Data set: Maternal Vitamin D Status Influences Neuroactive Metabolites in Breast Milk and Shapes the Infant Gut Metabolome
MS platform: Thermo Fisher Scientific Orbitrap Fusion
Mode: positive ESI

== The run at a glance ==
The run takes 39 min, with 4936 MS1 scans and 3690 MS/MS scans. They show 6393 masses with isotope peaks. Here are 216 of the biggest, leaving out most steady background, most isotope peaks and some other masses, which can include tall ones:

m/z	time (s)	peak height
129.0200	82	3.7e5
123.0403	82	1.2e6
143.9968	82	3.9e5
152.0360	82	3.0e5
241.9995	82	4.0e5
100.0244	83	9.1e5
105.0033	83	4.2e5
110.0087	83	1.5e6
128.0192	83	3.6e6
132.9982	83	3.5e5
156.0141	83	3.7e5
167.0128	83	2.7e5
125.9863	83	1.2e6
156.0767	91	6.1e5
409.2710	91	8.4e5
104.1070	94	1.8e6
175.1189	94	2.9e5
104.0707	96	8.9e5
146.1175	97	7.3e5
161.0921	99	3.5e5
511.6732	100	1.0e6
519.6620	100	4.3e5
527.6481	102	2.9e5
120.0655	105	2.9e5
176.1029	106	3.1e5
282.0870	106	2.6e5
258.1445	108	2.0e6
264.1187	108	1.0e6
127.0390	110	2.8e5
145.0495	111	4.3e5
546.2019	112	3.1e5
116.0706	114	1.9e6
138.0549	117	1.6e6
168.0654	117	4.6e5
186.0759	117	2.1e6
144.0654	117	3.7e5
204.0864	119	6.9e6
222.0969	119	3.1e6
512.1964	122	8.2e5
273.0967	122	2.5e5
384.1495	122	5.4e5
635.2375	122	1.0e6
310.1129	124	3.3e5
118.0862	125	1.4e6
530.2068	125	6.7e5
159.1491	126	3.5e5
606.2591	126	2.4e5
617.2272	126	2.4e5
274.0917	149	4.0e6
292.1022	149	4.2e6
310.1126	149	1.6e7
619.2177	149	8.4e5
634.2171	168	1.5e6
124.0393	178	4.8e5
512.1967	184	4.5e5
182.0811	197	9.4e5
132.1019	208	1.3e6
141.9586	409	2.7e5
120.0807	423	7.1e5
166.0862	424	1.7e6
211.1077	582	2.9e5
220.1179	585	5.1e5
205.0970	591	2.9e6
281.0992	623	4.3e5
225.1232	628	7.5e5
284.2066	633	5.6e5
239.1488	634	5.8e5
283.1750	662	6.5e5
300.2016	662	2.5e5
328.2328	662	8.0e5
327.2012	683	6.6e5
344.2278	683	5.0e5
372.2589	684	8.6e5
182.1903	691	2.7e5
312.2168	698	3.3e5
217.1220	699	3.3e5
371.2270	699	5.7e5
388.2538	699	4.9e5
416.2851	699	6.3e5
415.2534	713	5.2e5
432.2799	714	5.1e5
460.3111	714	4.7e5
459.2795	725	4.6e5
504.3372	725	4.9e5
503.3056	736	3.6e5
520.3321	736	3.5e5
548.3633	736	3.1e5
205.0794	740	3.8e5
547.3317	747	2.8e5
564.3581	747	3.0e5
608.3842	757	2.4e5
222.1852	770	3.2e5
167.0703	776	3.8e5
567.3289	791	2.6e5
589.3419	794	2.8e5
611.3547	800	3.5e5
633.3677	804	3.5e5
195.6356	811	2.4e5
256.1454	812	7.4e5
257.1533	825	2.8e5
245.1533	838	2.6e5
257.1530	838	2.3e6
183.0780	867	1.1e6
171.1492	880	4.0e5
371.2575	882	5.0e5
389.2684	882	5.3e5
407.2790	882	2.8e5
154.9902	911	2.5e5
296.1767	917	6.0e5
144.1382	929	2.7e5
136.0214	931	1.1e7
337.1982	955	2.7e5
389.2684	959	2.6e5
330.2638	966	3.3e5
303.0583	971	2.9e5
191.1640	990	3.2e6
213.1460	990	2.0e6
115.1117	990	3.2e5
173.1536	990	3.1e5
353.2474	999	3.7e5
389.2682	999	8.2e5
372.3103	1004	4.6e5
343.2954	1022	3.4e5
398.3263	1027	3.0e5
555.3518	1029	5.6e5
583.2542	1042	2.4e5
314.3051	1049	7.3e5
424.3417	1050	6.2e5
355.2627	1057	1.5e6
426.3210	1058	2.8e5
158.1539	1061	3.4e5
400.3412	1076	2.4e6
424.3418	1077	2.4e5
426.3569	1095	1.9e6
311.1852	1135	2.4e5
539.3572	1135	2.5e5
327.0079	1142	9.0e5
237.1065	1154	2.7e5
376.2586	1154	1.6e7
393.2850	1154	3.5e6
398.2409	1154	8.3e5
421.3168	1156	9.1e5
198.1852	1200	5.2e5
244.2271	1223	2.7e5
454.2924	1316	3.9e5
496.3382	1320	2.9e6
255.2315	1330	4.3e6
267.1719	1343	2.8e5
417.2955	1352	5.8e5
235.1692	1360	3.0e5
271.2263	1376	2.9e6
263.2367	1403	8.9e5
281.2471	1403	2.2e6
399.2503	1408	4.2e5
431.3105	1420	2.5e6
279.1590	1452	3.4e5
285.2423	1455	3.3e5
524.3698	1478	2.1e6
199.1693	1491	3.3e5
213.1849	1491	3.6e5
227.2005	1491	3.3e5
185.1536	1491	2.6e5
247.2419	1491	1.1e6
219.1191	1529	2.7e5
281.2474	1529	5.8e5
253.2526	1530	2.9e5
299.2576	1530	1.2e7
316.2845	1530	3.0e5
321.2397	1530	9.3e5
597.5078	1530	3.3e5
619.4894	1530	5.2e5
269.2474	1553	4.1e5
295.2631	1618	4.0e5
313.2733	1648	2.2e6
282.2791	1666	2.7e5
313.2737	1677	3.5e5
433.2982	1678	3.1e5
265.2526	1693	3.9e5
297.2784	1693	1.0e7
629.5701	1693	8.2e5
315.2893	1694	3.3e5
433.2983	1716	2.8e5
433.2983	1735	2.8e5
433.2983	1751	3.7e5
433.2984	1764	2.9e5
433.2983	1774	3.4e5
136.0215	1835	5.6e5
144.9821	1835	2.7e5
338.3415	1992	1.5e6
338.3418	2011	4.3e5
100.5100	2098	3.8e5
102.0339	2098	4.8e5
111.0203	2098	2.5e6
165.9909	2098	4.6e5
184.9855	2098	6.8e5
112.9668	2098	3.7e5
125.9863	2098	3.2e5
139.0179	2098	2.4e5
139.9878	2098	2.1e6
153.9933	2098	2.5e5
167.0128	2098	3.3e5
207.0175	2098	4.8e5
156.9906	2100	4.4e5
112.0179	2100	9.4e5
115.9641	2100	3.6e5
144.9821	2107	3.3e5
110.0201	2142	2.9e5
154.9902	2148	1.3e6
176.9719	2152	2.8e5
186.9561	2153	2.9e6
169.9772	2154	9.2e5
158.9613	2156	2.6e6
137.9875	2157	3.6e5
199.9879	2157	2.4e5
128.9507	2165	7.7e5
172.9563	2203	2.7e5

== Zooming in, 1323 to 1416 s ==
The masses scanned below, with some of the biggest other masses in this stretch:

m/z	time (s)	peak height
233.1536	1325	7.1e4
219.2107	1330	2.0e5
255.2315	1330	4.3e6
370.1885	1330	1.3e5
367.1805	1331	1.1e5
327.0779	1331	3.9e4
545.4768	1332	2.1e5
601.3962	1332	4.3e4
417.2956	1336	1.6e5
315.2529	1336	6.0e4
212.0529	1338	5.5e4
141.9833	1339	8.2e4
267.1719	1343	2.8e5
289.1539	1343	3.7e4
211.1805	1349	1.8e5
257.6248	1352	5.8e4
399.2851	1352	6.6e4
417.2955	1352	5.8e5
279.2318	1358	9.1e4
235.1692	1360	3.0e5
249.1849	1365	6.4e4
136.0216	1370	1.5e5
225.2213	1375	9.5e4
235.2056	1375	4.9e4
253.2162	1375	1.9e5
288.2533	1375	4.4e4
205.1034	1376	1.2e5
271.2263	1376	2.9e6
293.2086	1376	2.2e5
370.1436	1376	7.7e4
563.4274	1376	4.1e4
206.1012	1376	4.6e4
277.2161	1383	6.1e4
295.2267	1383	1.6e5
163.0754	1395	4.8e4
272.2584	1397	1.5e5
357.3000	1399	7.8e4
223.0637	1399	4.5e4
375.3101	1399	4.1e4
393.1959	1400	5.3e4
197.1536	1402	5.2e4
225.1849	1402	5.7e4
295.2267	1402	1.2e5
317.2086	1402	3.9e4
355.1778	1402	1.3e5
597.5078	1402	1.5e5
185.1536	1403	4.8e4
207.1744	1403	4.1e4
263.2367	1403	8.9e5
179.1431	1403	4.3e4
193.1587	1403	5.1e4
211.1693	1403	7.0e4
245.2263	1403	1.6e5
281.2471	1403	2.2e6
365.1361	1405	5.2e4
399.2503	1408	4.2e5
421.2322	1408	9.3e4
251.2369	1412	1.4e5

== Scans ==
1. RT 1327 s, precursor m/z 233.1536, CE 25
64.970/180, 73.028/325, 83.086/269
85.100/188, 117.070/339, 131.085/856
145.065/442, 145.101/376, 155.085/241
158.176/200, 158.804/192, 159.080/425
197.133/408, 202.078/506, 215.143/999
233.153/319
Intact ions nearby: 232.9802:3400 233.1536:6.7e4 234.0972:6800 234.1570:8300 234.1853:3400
C15H21O2+; most likely C15H20O2 as [M+H]+. No structure assigned. Estimated probability 0.96.
Annotated peaks: 73.028 C3H5O2+ (loss of C12H16); 83.086 C6H11+ (loss of C9H10O2); 85.100 C6H13+ (loss of C9H8O2); 117.070 C9H9+ (loss of C6H12O2); 131.085 C10H11+ (loss of C5H10O2); 145.065 C10H9O+ (loss of C5H12O); 145.101 C11H13+ (loss of C4H8O2); 155.085 C12H11+; 159.080 C11H11O+ (loss of C4H10O); 197.133 C15H17+ (loss of 2 H2O); 215.143 C15H19O+ (loss of H2O); 233.153 precursor

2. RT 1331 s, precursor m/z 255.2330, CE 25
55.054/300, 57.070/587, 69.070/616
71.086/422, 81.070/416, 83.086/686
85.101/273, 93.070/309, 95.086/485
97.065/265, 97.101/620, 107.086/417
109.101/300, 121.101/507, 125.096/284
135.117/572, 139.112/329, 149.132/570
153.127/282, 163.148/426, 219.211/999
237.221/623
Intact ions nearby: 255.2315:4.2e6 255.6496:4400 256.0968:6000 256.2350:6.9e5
Composition C16H31O2+; not identified further. Estimated probability 1.00. Likely class: Fatty Acyls.
Annotated peaks: 55.054 C4H7+; 57.070 C4H9+ (loss of C12H22O2); 69.070 C5H9+ (loss of C11H22O2); 71.086 C5H11+ (loss of C11H20O2); 81.070 C6H9+ (loss of C10H22O2); 83.086 C6H11+ (loss of C10H20O2); 85.101 C6H13+ (loss of C10H18O2); 93.070 C7H9+; 95.086 C7H11+ (loss of C9H20O2); 97.065 C6H9O+ (loss of C10H22O); 97.101 C7H13+ (loss of C9H18O2); 107.086 C8H11+; 109.101 C8H13+ (loss of C8H18O2); 121.101 C9H13+; 125.096 C8H13O+ (loss of C8H18O); 135.117 C10H15+; 139.112 C9H15O+ (loss of C7H16O); 153.127 C10H17O+ (loss of C6H14O); 219.211 C16H27+ (loss of 2 H2O); 237.221 C16H29O+ (loss of H2O)

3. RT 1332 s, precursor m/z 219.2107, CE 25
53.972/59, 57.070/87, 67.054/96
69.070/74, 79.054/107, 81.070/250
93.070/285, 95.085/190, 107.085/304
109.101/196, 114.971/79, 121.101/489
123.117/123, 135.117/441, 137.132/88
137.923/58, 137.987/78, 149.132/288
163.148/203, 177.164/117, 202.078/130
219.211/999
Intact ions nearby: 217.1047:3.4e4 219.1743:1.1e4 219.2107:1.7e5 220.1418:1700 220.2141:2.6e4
Appears at about the same time as scan 2, whose fragments include this mass, so it may be a piece broken off in the ion source. Going by this scan only: Composition C16H27+; not identified further. Estimated probability 1.00.
Annotated peaks: 57.070 C4H9+ (loss of C12H18); 67.054 C5H7+ (loss of C11H20); 69.070 C5H9+ (loss of C11H18); 79.054 C6H7+ (loss of C10H20); 81.070 C6H9+ (loss of C10H18); 93.070 C7H9+ (loss of C9H18); 95.085 C7H11+ (loss of C9H16); 107.085 C8H11+ (loss of C8H16); 109.101 C8H13+ (loss of C8H14); 121.101 C9H13+ (loss of C7H14); 123.117 C9H15+ (loss of C7H12); 135.117 C10H15+ (loss of C6H12); 137.132 C10H17+ (loss of C6H10); 149.132 C11H17+ (loss of C5H10); 163.148 C12H19+ (loss of C4H8); 177.164 C13H21+ (loss of C3H6); 219.211 precursor

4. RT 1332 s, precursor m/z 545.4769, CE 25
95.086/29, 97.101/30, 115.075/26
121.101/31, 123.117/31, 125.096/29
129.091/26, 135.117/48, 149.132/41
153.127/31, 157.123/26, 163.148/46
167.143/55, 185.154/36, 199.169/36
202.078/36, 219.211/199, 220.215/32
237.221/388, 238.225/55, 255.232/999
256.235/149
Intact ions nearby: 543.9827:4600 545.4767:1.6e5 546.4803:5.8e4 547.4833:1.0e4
Composition C32H65O6+; not identified further. Estimated probability 0.99. Likely class: Fatty Acyls.
Annotated peaks: 135.117 C10H15+; 149.132 C11H17+; 163.148 C12H19+; 167.143 C11H19O+; 219.211 C16H27+; 237.221 C16H29O+; 255.232 C16H31O2+

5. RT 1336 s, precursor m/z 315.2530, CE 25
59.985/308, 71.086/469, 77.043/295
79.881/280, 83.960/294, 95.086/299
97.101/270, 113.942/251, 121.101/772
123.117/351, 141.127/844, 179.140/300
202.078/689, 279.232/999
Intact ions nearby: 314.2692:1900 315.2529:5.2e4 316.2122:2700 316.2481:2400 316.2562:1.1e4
Best ion formula, uncertain: C18H35O4+. Estimated probability 0.75.
Annotated peaks: 71.086 C5H11+; 95.086 C7H11+; 97.101 C7H13+; 121.101 C9H13+; 123.117 C9H15+ (loss of C9H20O4); 141.127 C9H17O+ (loss of C9H18O3); 279.232 C18H31O2+ (loss of 2 H2O)
Candidates, with the chance of each: 3-nonanoyloxynonanoic acid, CCCCCCCCC(=O)OC(CCCCCC)CC(=O)O as [M+H]+ (0.08); 9,10,13-trihydroxystearic acid, CCCCCC(O)CCC(O)C(O)CCCCCCCC(=O)O as [M+H-H2O]+ (0.03); none of these (0.89)

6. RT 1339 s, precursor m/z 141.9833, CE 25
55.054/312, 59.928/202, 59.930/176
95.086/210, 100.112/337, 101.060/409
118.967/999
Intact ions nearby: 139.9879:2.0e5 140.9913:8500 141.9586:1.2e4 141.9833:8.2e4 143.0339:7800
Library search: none. Formula: undetermined.

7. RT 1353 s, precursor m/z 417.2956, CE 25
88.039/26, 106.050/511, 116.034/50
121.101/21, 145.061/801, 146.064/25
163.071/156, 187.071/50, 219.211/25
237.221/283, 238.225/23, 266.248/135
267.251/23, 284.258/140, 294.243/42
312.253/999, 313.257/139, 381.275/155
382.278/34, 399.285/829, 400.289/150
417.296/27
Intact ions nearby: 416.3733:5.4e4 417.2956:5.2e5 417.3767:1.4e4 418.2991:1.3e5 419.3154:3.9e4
C21H41N2O6+; most likely C21H40N2O6 as [M+H]+. No structure assigned. Estimated probability 0.99. Likely class: Carboxylic acids and derivatives.
Annotated peaks: 106.050 C3H8NO3+; 116.034 C4H6NO3+; 145.061 C5H9N2O3+; 163.071 C5H11N2O4+; 187.071 C7H11N2O4+; 237.221 C16H29O+ (loss of C5H12N2O5); 266.248 C17H32NO+ (loss of C4H9NO5); 284.258 C17H34NO2+ (loss of C4H7NO4); 294.243 C18H32NO2+ (loss of C3H9NO4); 312.253 C18H34NO3+ (loss of C3H7NO3); 381.275 C21H37N2O4+ (loss of 2 H2O); 399.285 C21H39N2O5+ (loss of H2O); 417.296 precursor
Candidates for C21H40N2O6 [M+H]+, with the chance of each: CCCCCCCCCCCCCC(O)CC(=O)NCC(=O)NC(CO)C(=O)O (in silico) (0.20); CC(C)CCCCCCCCCCC(O)CC(=O)NCC(=O)NC(CO)C(=O)O (in silico) (0.04); none of these (0.76)

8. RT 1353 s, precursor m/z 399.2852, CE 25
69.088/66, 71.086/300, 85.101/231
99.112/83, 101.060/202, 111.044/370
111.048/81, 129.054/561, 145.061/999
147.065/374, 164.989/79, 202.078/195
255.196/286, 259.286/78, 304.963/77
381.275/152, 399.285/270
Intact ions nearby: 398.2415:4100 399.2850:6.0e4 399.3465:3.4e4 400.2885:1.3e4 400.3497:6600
Elutes with scan 7, whose fragments include this mass, so it may be a piece formed before the scan. From this scan alone: Composition C21H39N2O5+; not identified further. This ion alone may not settle the call. Estimated probability 0.98.
Annotated peaks: 71.086 C5H11+; 85.101 C6H13+; 101.060 C5H9O2+; 111.044 C6H7O2+; 129.054 C6H9O3+; 145.061 C5H9N2O3+; 147.065 C6H11O4+; 255.196 C15H27O3+ (loss of C6H12N2O2); 381.275 C21H37N2O4+ (loss of H2O); 399.285 precursor

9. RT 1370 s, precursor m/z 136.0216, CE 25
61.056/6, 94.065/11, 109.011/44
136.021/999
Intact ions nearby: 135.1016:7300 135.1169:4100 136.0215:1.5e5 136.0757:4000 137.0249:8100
Composition C7H6NS+; not identified further. Estimated probability 0.98.
Annotated peaks: 109.011 C6H5S+ (loss of HCN); 136.021 precursor

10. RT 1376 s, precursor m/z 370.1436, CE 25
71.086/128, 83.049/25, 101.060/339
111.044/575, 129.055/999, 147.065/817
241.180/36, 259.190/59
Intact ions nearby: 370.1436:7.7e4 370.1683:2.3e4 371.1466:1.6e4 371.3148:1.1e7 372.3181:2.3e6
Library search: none. Formula candidates: C16H24N3O5S+, score 0.10. By mass alone: 129.055 C6H9O3+, 111.044 C6H7O2+, 101.060 C5H9O2+, 71.086 C5H11+.

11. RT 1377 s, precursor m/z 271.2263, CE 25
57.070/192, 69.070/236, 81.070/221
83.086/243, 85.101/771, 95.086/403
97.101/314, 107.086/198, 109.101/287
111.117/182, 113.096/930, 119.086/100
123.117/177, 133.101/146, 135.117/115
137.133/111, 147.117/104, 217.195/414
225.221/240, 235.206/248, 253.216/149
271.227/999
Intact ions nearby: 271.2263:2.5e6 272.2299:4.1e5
C16H31O3+; most likely C16H30O3 as [M+H]+. No structure assigned. Estimated probability 0.91.
Annotated peaks: 57.070 C4H9+; 69.070 C5H9+; 81.070 C6H9+ (loss of C10H22O3); 83.086 C6H11+ (loss of C10H20O3); 85.101 C6H13+ (loss of C10H18O3); 95.086 C7H11+ (loss of C9H20O3); 97.101 C7H13+ (loss of C9H18O3); 107.086 C8H11+; 109.101 C8H13+ (loss of C8H18O3); 111.117 C8H15+ (loss of C8H16O3); 113.096 C7H13O+ (loss of C9H18O2); 119.086 C9H11+; 123.117 C9H15+ (loss of C7H16O3); 133.101 C10H13+; 135.117 C10H15+; 137.133 C10H17+ (loss of C6H14O3); 147.117 C11H15+; 217.195 C16H25+ (loss of 3 H2O); 225.221 C15H29O+ (loss of CH2O2); 235.206 C16H27O+ (loss of 2 H2O); 253.216 C16H29O2+ (loss of H2O); 271.227 precursor

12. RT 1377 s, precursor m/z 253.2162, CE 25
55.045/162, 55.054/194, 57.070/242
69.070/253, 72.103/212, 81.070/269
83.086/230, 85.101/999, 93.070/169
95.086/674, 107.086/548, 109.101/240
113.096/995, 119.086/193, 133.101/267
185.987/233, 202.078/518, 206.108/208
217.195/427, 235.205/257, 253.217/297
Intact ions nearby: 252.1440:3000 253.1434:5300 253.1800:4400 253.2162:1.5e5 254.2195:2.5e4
Elutes with scan 11, and the two masses fit one molecule, C16H30O3, as [M+H]+ there and [M+H-H2O]+ here. So this ion is probably C16H29O2+.
Annotated peaks: 55.054 C4H7+ (loss of C12H22O2); 57.070 C4H9+ (loss of C12H20O2); 69.070 C5H9+ (loss of C11H20O2); 81.070 C6H9+ (loss of C10H20O2); 83.086 C6H11+ (loss of C10H18O2); 85.101 C6H13+ (loss of C10H16O2); 93.070 C7H9+ (loss of C9H20O2); 95.086 C7H11+ (loss of C9H18O2); 107.086 C8H11+ (loss of C8H18O2); 109.101 C8H13+ (loss of C8H16O2); 113.096 C7H13O+ (loss of C9H16O); 119.086 C9H11+; 133.101 C10H13+; 217.195 C16H25+ (loss of 2 H2O); 235.205 C16H27O+ (loss of H2O); 253.217 precursor

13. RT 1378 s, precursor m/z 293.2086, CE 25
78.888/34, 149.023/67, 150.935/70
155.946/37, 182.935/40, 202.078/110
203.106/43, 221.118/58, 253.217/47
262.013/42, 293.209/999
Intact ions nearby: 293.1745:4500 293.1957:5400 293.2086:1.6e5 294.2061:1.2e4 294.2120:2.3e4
Comes out with scan 11, and the two masses fit one molecule, C16H30O3, as [M+H]+ there and [M+Na]+ here. That would make the ion C16H30NaO3+.

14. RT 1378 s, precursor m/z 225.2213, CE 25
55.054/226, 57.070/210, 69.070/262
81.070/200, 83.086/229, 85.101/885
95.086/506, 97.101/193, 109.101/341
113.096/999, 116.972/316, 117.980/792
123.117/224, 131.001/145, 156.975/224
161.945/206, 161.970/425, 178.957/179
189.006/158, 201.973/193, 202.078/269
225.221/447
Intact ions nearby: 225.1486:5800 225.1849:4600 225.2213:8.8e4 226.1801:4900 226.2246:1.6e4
Comes out with scan 11, which has this ion among its fragments, so it may be a piece formed before the scan. Going by this scan only: Best ion formula, uncertain: C15H29O+. Estimated probability 0.87.
Annotated peaks: 55.054 C4H7+ (loss of C11H22O); 57.070 C4H9+ (loss of C11H20O); 69.070 C5H9+ (loss of C10H20O); 81.070 C6H9+ (loss of C9H20O); 83.086 C6H11+ (loss of C9H18O); 85.101 C6H13+ (loss of C9H16O); 95.086 C7H11+ (loss of C8H18O); 97.101 C7H13+ (loss of C8H16O); 109.101 C8H13+ (loss of C7H16O); 113.096 C7H13O+ (loss of C8H16); 123.117 C9H15+ (loss of C6H14O); 225.221 precursor

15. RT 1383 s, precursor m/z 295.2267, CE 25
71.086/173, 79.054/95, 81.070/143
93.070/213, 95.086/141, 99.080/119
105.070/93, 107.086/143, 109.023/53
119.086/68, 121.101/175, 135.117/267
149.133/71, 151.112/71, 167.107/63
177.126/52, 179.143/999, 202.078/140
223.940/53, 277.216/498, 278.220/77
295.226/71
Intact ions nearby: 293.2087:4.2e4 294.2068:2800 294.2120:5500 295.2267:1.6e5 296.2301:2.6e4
C18H31O3+; most likely C18H30O3 as [M+H]+. No structure assigned. Estimated probability 0.89.
Annotated peaks: 71.086 C5H11+; 79.054 C6H7+; 81.070 C6H9+; 93.070 C7H9+; 95.086 C7H11+; 99.080 C6H11O+ (loss of C12H20O2); 105.070 C8H9+ (loss of C10H22O3); 107.086 C8H11+ (loss of C10H20O3); 119.086 C9H11+ (loss of C9H20O3); 121.101 C9H13+ (loss of C9H18O3); 135.117 C10H15+ (loss of C8H16O3); 149.133 C11H17+ (loss of C7H14O3); 151.112 C10H15O+ (loss of C8H16O2); 167.107 C10H15O2+ (loss of C8H16O); 177.126 C12H17O+ (loss of C6H14O2); 179.143 C12H19O+ (loss of C6H12O2); 277.216 C18H29O2+ (loss of H2O); 295.226 precursor

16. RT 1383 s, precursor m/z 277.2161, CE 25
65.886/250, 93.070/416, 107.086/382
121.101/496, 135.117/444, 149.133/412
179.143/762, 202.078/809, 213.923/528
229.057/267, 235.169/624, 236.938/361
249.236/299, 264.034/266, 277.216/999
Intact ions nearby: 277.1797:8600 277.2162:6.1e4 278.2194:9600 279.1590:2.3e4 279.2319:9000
Elutes with scan 15, and the two masses fit one molecule, C18H30O3, as [M+H]+ there and [M+H-H2O]+ here. So this ion is probably C18H29O2+.
Annotated peaks: 93.070 C7H9+ (loss of C11H20O2); 107.086 C8H11+ (loss of C10H18O2); 121.101 C9H13+ (loss of C9H16O2); 135.117 C10H15+ (loss of C8H14O2); 149.133 C11H17+ (loss of C7H12O2); 179.143 C12H19O+ (loss of C6H10O); 235.169 C15H23O2+ (loss of C3H6); 277.216 precursor

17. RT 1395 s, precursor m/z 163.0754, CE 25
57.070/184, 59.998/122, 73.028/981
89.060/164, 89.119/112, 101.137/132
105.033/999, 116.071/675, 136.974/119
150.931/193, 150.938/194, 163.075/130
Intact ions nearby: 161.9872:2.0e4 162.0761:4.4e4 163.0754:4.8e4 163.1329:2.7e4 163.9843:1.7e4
Best ion formula, uncertain: C10H11O2+. The call may need more than this one scan. Estimated probability 0.84.
Annotated peaks: 73.028 C3H5O2+ (loss of C7H6); 105.033 C7H5O+ (loss of C3H6O); 163.075 precursor
Candidates for C10H10O2 [M+H]+, with the chance of each: Benzoylacetone, CC(=O)CC(=O)c1ccccc1 (0.35); Allyl benzoate, C=CCOC(=O)c1ccccc1 (0.07); none of these (0.58)

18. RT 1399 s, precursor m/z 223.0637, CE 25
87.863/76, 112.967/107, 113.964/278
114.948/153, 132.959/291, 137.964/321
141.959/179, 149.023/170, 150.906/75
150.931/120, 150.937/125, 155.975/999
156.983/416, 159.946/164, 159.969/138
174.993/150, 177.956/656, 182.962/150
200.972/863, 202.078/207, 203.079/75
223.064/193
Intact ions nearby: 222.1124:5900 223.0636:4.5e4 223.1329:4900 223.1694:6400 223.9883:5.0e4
Likely inorganic or metal-containing ion. Estimated probability 0.80.

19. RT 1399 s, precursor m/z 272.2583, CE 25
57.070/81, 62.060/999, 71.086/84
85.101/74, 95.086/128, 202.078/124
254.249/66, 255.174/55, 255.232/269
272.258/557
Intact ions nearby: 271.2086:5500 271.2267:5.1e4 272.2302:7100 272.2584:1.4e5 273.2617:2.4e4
Fragments are those of a N-acylethanolamine. Mass fits NAE 14:0, C16H33NO2, as [M+H]+. Branching and the place of the chain on the backbone are not determined.
Annotated peaks: 57.070 C4H9+; 62.060 C2H8NO+; 71.086 C5H11+; 85.101 C6H13+ (loss of C10H21NO2); 95.086 C7H11+; 254.249 C16H32NO+ (loss of H2O); 255.232 C16H31O2+ (loss of NH3); 272.258 precursor

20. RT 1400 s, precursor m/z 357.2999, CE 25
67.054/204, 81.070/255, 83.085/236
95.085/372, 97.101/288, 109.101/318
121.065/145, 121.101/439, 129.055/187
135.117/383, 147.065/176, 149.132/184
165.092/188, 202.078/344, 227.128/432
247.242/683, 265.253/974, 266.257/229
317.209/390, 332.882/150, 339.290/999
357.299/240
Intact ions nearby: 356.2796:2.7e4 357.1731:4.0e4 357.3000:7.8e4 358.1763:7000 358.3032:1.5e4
Lipid MG 18:1 (C21H40O4, [M+H]+); chains and positions are not fixed. Estimated probability 0.91.
Annotated peaks: 67.054 C5H7+; 81.070 C6H9+; 83.085 C6H11+; 95.085 C7H11+; 97.101 C7H13+; 109.101 C8H13+; 121.065 C8H9O+; 121.101 C9H13+; 129.055 C6H9O3+; 135.117 C10H15+; 147.065 C6H11O4+; 149.132 C11H17+; 165.092 C10H13O2+; 247.242 C18H31+; 265.253 C18H33O+ (loss of C3H8O3); 339.290 C21H39O3+ (loss of H2O); 357.299 precursor

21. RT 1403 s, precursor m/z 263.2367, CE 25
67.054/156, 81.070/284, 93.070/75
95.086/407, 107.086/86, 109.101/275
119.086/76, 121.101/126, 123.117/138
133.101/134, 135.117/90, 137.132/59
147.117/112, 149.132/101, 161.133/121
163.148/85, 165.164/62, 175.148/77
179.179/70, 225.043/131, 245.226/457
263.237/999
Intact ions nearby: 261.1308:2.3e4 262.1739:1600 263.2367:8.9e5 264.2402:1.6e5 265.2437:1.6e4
Composition C18H31O+; not identified further. Estimated probability 1.00. Likely class: Fatty Acyls.
Annotated peaks: 67.054 C5H7+ (loss of C13H24O); 81.070 C6H9+ (loss of C12H22O); 93.070 C7H9+ (loss of C11H22O); 95.086 C7H11+ (loss of C11H20O); 107.086 C8H11+ (loss of C10H20O); 109.101 C8H13+ (loss of C10H18O); 119.086 C9H11+ (loss of C9H20O); 121.101 C9H13+ (loss of C9H18O); 123.117 C9H15+ (loss of C9H16O); 133.101 C10H13+ (loss of C8H18O); 135.117 C10H15+ (loss of C8H16O); 137.132 C10H17+ (loss of C8H14O); 147.117 C11H15+ (loss of C7H16O); 149.132 C11H17+ (loss of C7H14O); 161.133 C12H17+ (loss of C6H14O); 163.148 C12H19+ (loss of C6H12O); 165.164 C12H21+ (loss of C6H10O); 175.148 C13H19+ (loss of C5H12O); 179.179 C13H23+ (loss of C5H8O); 245.226 C18H29+ (loss of H2O); 263.237 precursor

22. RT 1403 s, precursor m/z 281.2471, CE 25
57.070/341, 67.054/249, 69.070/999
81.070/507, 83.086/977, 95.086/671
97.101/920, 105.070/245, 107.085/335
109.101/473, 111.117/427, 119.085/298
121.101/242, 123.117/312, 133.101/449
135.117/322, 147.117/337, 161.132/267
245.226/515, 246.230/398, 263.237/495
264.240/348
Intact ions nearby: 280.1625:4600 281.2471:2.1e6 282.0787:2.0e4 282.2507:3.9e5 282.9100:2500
Composition C18H33O2+; not identified further. Estimated probability 1.00. Likely class: Fatty Acyls.
Annotated peaks: 57.070 C4H9+; 67.054 C5H7+; 69.070 C5H9+; 81.070 C6H9+; 83.086 C6H11+ (loss of C12H22O2); 95.086 C7H11+ (loss of C11H22O2); 97.101 C7H13+ (loss of C11H20O2); 105.070 C8H9+; 107.085 C8H11+ (loss of C10H22O2); 109.101 C8H13+ (loss of C10H20O2); 111.117 C8H15+ (loss of C10H18O2); 119.085 C9H11+; 121.101 C9H13+ (loss of C9H20O2); 123.117 C9H15+ (loss of C9H18O2); 133.101 C10H13+; 135.117 C10H15+ (loss of C8H18O2); 147.117 C11H15+; 245.226 C18H29+ (loss of 2 H2O); 263.237 C18H31O+ (loss of H2O)

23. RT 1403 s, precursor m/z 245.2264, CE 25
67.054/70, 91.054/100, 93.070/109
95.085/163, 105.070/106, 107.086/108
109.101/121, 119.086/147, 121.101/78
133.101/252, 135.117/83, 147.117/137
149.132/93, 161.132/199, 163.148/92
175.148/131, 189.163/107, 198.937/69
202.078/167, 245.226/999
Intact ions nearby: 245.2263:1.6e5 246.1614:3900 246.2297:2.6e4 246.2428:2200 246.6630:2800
Comes out with scan 21, which has this ion among its fragments, so it may be a piece broken off in the ion source. Without that clue: Composition C18H29+; not identified further. Estimated probability 1.00.
Annotated peaks: 67.054 C5H7+ (loss of C13H22); 91.054 C7H7+ (loss of C11H22); 93.070 C7H9+ (loss of C11H20); 95.085 C7H11+ (loss of C11H18); 105.070 C8H9+ (loss of C10H20); 107.086 C8H11+ (loss of C10H18); 109.101 C8H13+ (loss of C10H16); 119.086 C9H11+ (loss of C9H18); 121.101 C9H13+ (loss of C9H16); 133.101 C10H13+ (loss of C8H16); 135.117 C10H15+ (loss of C8H14); 147.117 C11H15+ (loss of C7H14); 149.132 C11H17+ (loss of C7H12); 161.132 C12H17+ (loss of C6H12); 163.148 C12H19+ (loss of C6H10); 175.148 C13H19+ (loss of C5H10); 189.163 C14H21+ (loss of C4H8); 245.226 precursor
Candidates for C18H30O [M+H-H2O]+, with the chance of each: octadeca-7,9,12,15-tetraen-6-ol, CCC=CCC=CCC=CC=CC(O)CCCCC (0.44); octadeca-3,6,10,12-tetraen-9-ol, CCC=CCC=CCC(O)C=CC=CCCCCC (0.06); octadeca-4,6,9,12-tetraen-3-ol, CCCCCC=CCC=CCC=CC=CC(O)CC (0.04); none of these (0.46)

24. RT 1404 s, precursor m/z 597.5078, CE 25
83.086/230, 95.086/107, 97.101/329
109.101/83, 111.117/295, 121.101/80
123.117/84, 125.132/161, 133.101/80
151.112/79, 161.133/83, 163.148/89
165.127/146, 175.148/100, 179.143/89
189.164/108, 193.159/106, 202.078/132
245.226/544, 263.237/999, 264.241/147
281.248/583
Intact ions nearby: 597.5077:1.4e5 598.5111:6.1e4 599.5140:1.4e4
Composition C36H69O6+; not identified further. Estimated probability 0.99. Likely class: Fatty Acyls.
Annotated peaks: 83.086 C6H11+; 95.086 C7H11+; 97.101 C7H13+; 109.101 C8H13+; 111.117 C8H15+; 121.101 C9H13+; 123.117 C9H15+; 125.132 C9H17+; 133.101 C10H13+; 151.112 C10H15O+; 161.133 C12H17+; 163.148 C12H19+; 165.127 C11H17O+; 175.148 C13H19+; 179.143 C12H19O+; 189.164 C14H21+; 193.159 C13H21O+; 245.226 C18H29+; 263.237 C18H31O+; 281.248 C18H33O2+

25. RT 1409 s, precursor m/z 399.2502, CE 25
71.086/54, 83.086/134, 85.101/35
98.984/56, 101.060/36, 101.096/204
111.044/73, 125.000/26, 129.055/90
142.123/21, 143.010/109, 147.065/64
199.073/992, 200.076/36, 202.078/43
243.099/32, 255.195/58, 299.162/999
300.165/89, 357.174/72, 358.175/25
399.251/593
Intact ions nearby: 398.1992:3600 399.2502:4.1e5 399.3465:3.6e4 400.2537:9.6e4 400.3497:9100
[M+H]+ of C18H39O7P. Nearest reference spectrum Tri(butoxyethyl)phosphate, CCCCOCCOP(=O)(OCCOCCCC)OCCOCCCC; the fit is partial, so an isomer is as likely. Belongs to Organic acids and derivatives > Organic phosphoric acids and derivatives.
Annotated peaks: 83.086 C6H11+; 98.984 H4O4P+; 101.096 C6H13O+; 125.000 C2H6O4P+; 143.010 C2H8O5P+; 199.073 C6H16O5P+; 243.099 C8H20O6P+ (loss of C10H20O); 299.162 C12H28O6P+ (loss of C6H12O); 399.251 precursor

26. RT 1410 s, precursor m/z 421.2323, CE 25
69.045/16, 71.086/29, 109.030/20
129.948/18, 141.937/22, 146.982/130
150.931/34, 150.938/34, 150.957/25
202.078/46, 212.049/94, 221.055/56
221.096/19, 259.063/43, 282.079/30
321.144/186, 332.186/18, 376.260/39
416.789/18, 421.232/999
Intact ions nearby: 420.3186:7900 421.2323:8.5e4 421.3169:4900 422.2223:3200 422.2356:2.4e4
Elutes with scan 25, and together they fit one molecule, C18H39O7P, as [M+H]+ there and [M+Na]+ here. [M+Na]+ of C18H39O7P: Tri(butoxyethyl)phosphate, CCCCOCCOP(=O)(OCCOCCCC)OCCOCCCC, or an isomer much like it.

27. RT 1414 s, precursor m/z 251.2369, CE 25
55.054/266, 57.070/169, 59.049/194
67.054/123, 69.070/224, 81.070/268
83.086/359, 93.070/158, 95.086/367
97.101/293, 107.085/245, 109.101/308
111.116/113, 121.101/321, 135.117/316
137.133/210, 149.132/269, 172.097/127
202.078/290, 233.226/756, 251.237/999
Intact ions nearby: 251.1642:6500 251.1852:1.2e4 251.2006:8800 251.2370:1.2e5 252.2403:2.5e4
Composition C17H31O+; not identified further. Estimated probability 1.00.
Annotated peaks: 55.054 C4H7+ (loss of C13H24O); 57.070 C4H9+ (loss of C13H22O); 59.049 C3H7O+ (loss of C14H24); 67.054 C5H7+ (loss of C12H24O); 69.070 C5H9+ (loss of C12H22O); 81.070 C6H9+ (loss of C11H22O); 83.086 C6H11+ (loss of C11H20O); 93.070 C7H9+ (loss of C10H22O); 95.086 C7H11+ (loss of C10H20O); 97.101 C7H13+ (loss of C10H18O); 107.085 C8H11+ (loss of C9H20O); 109.101 C8H13+ (loss of C9H18O); 111.116 C8H15+ (loss of C9H16O); 121.101 C9H13+ (loss of C8H18O); 135.117 C10H15+ (loss of C7H16O); 137.133 C10H17+ (loss of C7H14O); 149.132 C11H17+ (loss of C6H14O); 233.226 C17H29+ (loss of H2O); 251.237 precursor

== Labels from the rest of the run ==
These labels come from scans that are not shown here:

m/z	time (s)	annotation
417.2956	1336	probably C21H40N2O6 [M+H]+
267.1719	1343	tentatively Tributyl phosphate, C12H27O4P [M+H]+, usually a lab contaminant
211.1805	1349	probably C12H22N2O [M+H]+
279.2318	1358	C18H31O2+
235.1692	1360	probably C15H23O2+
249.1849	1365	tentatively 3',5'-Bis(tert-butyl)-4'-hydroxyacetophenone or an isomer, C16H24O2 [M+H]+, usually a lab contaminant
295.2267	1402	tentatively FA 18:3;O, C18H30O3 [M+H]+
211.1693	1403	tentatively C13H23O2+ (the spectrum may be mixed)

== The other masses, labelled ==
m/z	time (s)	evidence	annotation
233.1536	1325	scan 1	probably C15H20O2 [M+H]+
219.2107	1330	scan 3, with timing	C16H27+, probably an in-source fragment of the molecule that gives 255.2315 (C16H31O2+)
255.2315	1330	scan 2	C16H31O2+
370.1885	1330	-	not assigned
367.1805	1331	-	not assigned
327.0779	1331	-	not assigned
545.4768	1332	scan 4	C32H65O6+
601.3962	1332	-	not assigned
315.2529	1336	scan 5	tentatively C18H35O4+
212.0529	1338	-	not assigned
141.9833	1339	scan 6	not assigned
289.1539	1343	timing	probably [M+Na]+ of the molecule that gives 267.1719 (tentatively Tributyl phosphate), usually a lab contaminant
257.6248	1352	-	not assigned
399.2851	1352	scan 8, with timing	C21H39N2O5+, probably an in-source fragment of the molecule that gives 417.2955 (C21H40N2O6)
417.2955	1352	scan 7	probably C21H40N2O6 [M+H]+
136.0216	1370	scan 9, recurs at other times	C7H6NS+ (perhaps background, or a peak's tail)
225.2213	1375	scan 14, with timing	C15H29O+, probably an in-source fragment of the molecule that gives 271.2263 (C16H30O3)
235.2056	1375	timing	probably [M+H-2H2O]+ of the molecule that gives 271.2263 (C16H30O3)
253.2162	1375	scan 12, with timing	probably [M+H-H2O]+ of the molecule that gives 271.2263 (C16H30O3)
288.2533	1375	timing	probably [M+NH4]+ of the molecule that gives 271.2263 (C16H30O3)
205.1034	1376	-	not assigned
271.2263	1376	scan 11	probably C16H30O3 [M+H]+
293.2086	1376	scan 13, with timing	probably [M+Na]+ of the molecule that gives 271.2263 (C16H30O3)
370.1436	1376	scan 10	not assigned
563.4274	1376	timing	probably [2M+Na]+ of the molecule that gives 271.2263 (C16H30O3)
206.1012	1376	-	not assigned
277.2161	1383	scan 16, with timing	probably [M+H-H2O]+ of the molecule that gives 295.2267 (C18H30O3)
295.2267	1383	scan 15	probably C18H30O3 [M+H]+
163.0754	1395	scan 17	tentatively C10H11O2+
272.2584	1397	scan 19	NAE 14:0, C16H33NO2 [M+H]+
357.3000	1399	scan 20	MG 18:1, C21H40O4 [M+H]+
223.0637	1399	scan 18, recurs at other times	probably an inorganic or metal-containing ion (perhaps background, or a peak's tail)
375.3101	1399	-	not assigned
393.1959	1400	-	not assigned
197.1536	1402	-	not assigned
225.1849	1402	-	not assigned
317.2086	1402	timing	probably [M+Na]+ of the molecule that gives 295.2267 (tentatively FA 18:3;O)
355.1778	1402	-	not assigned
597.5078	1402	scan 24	C36H69O6+
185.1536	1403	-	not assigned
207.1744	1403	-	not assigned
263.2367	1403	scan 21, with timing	probably [M+H-H2O]+ of the molecule that gives 281.2471 (C18H32O2)
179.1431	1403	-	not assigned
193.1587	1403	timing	probably an in-source fragment of the molecule that gives 597.5078 (C36H69O6+)
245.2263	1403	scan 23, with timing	probably [M+H-2H2O]+ of the molecule that gives 281.2471 (C18H32O2)
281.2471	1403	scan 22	C18H33O2+, which with 263.2367 and 245.2263 fits [M+H]+ of C18H32O2
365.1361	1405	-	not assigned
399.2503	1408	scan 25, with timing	probably [M+H]+ of the molecule that gives 421.2322 (likely Tri(butoxyethyl)phosphate or an isomer), usually a lab contaminant
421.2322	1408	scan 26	likely Tri(butoxyethyl)phosphate or an isomer, C18H39O7P [M+Na]+, usually a lab contaminant
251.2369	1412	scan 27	C17H31O+

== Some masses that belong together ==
- At 1343 s, 2 masses probably come from one molecule, tentatively Tributyl phosphate (C12H27O4P), usually a lab contaminant: 267.1719 [M+H]+ and 289.1539 [M+Na]+.
- At 1352 s, 2 masses probably come from one molecule, C21H40N2O6: 417.2955 [M+H]+ and 399.2851 fragment.
- At 1376 s, 7 masses probably come from one molecule, C16H30O3: 271.2263 [M+H]+, 293.2086 [M+Na]+, 288.2533 [M+NH4]+, 253.2162 [M+H-H2O]+, 235.2056 [M+H-2H2O]+, 563.4274 [2M+Na]+ and 225.2213 fragment.
- At 1383 s, 2 masses probably come from one molecule, C18H30O3: 295.2267 [M+H]+ and 277.2161 [M+H-H2O]+.
- At 1402 s, 2 masses probably come from one molecule, tentatively FA 18:3;O (C18H30O3): 295.2267 [M+H]+ and 317.2086 [M+Na]+.
- At 1403 s, 3 masses probably come from one molecule, C18H32O2: 281.2471 [M+H]+, 263.2367 [M+H-H2O]+ and 245.2263 [M+H-2H2O]+.
- At 1408 s, 2 masses probably come from one molecule, likely Tri(butoxyethyl)phosphate or an isomer (C18H39O7P), usually a lab contaminant: 421.2322 [M+Na]+ and 399.2503 [M+H]+.